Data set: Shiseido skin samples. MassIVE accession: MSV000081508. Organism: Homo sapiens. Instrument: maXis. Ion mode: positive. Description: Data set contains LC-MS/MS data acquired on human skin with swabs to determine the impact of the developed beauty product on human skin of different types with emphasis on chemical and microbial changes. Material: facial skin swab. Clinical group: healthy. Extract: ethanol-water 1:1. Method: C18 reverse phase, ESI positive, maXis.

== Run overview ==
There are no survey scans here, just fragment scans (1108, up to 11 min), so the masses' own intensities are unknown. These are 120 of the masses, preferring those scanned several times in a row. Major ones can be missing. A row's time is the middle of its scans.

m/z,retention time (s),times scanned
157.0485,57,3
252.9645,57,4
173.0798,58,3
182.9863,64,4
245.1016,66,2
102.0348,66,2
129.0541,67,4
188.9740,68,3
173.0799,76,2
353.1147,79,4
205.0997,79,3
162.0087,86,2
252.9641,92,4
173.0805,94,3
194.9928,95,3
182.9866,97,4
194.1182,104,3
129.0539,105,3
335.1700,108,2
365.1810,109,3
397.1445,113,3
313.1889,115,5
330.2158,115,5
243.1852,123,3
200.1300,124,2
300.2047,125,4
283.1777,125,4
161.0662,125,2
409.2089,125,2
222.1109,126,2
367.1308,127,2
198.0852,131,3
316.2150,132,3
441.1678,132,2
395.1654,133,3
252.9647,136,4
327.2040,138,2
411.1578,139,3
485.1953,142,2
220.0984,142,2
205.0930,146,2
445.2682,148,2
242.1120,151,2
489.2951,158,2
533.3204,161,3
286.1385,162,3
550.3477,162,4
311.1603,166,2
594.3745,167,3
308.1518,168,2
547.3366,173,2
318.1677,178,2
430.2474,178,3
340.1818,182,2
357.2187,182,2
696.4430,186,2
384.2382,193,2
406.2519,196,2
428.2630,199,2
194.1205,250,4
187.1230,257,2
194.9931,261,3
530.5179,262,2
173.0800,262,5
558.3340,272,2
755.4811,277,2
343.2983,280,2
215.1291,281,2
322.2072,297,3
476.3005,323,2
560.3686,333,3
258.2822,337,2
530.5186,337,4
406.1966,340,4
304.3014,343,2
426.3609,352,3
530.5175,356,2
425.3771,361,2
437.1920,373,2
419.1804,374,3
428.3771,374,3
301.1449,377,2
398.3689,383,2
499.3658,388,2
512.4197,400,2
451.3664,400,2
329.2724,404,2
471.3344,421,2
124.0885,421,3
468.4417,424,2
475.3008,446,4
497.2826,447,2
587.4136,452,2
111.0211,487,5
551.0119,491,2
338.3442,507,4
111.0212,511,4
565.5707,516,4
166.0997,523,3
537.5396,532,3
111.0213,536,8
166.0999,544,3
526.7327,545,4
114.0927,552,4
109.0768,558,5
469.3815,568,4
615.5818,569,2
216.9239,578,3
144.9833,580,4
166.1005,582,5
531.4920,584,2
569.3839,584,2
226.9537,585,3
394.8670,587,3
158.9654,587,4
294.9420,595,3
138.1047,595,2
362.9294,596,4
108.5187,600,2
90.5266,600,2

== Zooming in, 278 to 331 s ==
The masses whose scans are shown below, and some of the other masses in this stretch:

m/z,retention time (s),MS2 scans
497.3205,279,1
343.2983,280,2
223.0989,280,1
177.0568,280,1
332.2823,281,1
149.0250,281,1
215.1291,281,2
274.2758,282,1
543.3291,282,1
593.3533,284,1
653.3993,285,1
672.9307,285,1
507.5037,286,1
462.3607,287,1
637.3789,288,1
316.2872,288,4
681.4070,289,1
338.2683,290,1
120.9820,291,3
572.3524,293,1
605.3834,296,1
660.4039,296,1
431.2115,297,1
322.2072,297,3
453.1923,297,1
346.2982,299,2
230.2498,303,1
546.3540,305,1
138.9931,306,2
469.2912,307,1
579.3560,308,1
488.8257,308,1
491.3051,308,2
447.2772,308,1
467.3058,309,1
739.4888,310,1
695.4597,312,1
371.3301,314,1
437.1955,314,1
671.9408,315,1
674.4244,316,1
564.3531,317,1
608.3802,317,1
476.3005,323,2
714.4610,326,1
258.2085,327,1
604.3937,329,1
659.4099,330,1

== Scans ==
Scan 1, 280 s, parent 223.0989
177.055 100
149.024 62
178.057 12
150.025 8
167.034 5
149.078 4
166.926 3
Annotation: [M+H]+ of C12H14O4; best candidate, uncertain: Diethyl phthalate, CCOC(=O)c1ccccc1C(=O)OCC. This scan alone may not settle the call. (p = 0.59).
Assigned peaks: 149.024 C8H5O3+ (loss of C4H10O); 167.034 C8H7O4+ (loss of C4H8); 177.055 C10H9O3+ (loss of C2H6O)
Possible structures for C12H14O4 [M+H]+ (probability): Diethyl phthalate, CCOC(=O)c1ccccc1C(=O)OCC, p=0.59; none of these, p=0.41

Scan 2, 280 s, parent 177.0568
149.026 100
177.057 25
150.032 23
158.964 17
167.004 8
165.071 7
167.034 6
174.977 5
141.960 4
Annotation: Ion formula C10H9O3+; adduct and structure open. This scan alone may not settle the call. Much of the strong signal is not assigned to this ion.

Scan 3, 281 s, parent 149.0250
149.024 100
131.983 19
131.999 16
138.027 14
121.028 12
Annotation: Ion formula probably C8H5O3+. Possibly formed in the source.

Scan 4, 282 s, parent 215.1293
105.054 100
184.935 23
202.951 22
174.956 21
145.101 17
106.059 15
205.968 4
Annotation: Formula candidates: C11H19O4+, score 0.20. Small ions: 105.054 C4H9O3+.

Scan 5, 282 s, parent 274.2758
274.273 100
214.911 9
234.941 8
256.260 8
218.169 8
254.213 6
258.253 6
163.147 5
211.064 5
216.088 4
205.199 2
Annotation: Ion formula probably C16H36NO2+. This scan alone may not settle the call.

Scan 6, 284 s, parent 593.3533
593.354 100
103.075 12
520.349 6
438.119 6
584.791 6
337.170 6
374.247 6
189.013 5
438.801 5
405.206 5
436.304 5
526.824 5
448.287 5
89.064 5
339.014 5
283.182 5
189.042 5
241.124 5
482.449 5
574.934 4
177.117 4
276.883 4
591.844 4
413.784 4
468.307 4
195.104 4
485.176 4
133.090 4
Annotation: Ion formula C27H54NaO12+; adduct and structure open. This ion alone may not settle the call.

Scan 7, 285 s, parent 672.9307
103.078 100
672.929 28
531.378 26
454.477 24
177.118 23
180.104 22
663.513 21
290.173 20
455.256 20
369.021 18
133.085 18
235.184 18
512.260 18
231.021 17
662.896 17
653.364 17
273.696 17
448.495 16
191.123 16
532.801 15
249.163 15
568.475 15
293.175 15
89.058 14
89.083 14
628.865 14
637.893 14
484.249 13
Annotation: Precursor loses H2O + NH3 to 637.893. Small ions: 89.058 C4H9O2+.

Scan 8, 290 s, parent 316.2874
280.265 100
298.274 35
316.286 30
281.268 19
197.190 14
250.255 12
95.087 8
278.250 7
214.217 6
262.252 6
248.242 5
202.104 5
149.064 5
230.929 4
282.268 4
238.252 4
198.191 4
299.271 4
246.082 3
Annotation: Ion C18H38NO3+, likely [M+H]+ of C18H37NO3; structure open. (p = 0.78).
Assigned peaks: 95.087 C7H11+; 197.190 C13H25O+ (loss of C5H13NO2); 214.217 C13H28NO+ (loss of C5H10O2); 250.255 C17H32N+; 262.252 C18H32N+ (loss of 3 H2O); 280.265 C18H34NO+ (loss of 2 H2O); 298.274 C18H36NO2+ (loss of H2O); 316.286 precursor

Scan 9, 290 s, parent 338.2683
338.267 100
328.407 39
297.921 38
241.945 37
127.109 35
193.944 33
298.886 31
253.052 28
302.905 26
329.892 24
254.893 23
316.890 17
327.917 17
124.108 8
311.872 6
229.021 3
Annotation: Comes out with scan 8, and together they fit one molecule, C18H37NO3, as [M+H]+ there and [M+Na]+ here. So this ion is probably C18H37NNaO3+.

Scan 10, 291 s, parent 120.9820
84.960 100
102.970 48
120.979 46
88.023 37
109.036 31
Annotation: Reads as inorganic or metal-containing ion. This scan alone may not settle the call. (p = 0.76)

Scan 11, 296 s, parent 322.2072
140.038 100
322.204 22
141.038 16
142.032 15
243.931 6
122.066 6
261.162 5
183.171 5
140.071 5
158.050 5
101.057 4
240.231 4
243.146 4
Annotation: Likely 2-[dodecanoyl(methyl)amino]ethanesulfonic acid, CCCCCCCCCCCC(=O)N(C)CCS(=O)(=O)O or a close isomer (C15H31NO4S, [M+H]+). (p = 0.75). Likely class: Fatty Acyls.
Assigned peaks: 140.038 C3H10NO3S+ (loss of C12H22O); 140.071 C7H10NO2+; 142.032 C6H8NOS+; 322.204 precursor

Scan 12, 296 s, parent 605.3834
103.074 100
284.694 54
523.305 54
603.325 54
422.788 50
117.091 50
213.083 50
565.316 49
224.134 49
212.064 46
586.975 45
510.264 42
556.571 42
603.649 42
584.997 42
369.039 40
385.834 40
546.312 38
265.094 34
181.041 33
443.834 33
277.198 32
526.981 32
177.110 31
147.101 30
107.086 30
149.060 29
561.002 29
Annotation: Precursor loses C3H9N to 546.312. Small ions: 107.086 C8H11+.

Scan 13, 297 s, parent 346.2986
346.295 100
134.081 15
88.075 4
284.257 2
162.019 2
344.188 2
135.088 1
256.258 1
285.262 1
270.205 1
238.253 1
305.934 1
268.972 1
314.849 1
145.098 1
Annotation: Ion formula probably C19H40NO4+. This scan alone may not settle the call. (p = 0.55).
Assigned peaks: 88.075 C4H10NO+; 134.081 C5H12NO3+; 238.253 C16H32N+ (loss of C3H8O4); 284.257 C17H34NO2+ (loss of C2H6O2); 346.295 precursor

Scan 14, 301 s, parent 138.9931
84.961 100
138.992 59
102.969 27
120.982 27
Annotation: Reads as inorganic or metal-containing ion. This scan alone may not settle the call. (p = 0.55)

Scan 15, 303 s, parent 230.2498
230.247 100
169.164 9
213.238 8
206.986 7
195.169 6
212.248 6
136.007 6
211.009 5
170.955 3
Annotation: Ion formula probably C14H32NO+. This scan alone may not settle the call.

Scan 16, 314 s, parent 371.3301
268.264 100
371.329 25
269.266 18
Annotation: Ion formula probably C21H43N2O3+. (p = 0.77).
Assigned peaks: 268.264 C17H34NO+ (loss of C4H9NO2); 371.329 precursor

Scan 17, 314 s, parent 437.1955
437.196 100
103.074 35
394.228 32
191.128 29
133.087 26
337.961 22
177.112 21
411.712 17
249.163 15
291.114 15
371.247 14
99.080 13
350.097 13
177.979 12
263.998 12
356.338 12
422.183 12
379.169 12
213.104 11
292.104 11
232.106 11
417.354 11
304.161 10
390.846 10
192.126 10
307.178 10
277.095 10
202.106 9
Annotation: Ion formula probably C24H30NaO6+. This ion alone may not settle the call.

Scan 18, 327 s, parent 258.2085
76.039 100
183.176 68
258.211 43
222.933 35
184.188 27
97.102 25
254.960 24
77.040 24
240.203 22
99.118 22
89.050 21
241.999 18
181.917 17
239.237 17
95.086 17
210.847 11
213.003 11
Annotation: Ion C14H28NO3+, likely [M+H]+ of C14H27NO3; structure open. (p = 0.76). Likely class: Carboxylic acids and derivatives.
Assigned peaks: 76.039 C2H6NO2+ (loss of C12H22O); 95.086 C7H11+ (loss of C7H17NO3); 97.102 C7H13+ (loss of C7H15NO3); 99.118 C7H15+ (loss of C7H13NO3); 183.176 C12H23O+ (loss of C2H5NO2)
Possible structures for C14H27NO3 [M+H]+ (probability): N-Lauroylglycine, CCCCCCCCCCCC(=O)NCC(=O)O, p=0.26; none of these, p=0.74

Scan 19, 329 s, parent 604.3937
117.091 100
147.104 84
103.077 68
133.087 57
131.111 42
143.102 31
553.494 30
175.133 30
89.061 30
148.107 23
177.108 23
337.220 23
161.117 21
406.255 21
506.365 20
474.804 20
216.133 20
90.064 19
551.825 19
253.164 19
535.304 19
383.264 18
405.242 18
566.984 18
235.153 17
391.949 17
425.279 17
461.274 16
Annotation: Small ions: 103.077 C5H11O2+, 89.061 C4H9O2+.

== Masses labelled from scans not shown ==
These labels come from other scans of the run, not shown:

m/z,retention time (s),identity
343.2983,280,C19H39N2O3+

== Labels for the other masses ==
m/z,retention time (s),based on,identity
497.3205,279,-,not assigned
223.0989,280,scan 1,"tentatively Diethyl phthalate, C12H14O4 [M+H]+, usually a lab contaminant"
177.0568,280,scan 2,probably C10H9O3+ (the spectrum may be mixed)
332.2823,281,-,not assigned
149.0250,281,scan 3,tentatively C8H5O3+
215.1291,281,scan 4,not assigned
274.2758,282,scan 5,tentatively C16H36NO2+
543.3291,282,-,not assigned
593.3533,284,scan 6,probably C27H54NaO12+
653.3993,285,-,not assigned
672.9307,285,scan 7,not assigned
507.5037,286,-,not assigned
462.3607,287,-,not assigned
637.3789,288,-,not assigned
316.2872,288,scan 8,probably C18H37NO3 [M+H]+
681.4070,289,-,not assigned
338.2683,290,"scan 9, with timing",probably [M+Na]+ of the molecule that gives 316.2872 (C18H37NO3)
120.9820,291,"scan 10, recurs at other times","probably an inorganic or metal-containing ion (perhaps background, or a peak's tail)"
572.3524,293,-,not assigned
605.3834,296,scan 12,not assigned
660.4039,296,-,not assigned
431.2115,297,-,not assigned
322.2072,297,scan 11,"likely 2-[dodecanoyl(methyl)amino]ethanesulfonic acid or an isomer, C15H31NO4S [M+H]+, usually a lab contaminant"
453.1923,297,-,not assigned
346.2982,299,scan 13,tentatively C19H40NO4+
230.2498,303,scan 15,tentatively C14H32NO+
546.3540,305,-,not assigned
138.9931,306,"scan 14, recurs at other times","probably an inorganic or metal-containing ion (perhaps background, or a peak's tail)"
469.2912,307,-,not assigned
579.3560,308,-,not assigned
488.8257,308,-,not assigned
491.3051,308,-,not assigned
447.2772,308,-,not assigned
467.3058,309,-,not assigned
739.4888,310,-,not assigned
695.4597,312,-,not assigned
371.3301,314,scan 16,tentatively C21H43N2O3+
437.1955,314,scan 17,tentatively C24H30NaO6+
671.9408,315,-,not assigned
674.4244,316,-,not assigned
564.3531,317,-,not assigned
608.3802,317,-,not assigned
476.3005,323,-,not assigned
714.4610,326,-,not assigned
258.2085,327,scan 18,probably C14H27NO3 [M+H]+
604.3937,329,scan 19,not assigned
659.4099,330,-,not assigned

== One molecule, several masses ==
- At 288 s, 2 masses probably come from one molecule, C18H37NO3: 316.2872 [M+H]+ and 338.2683 [M+Na]+.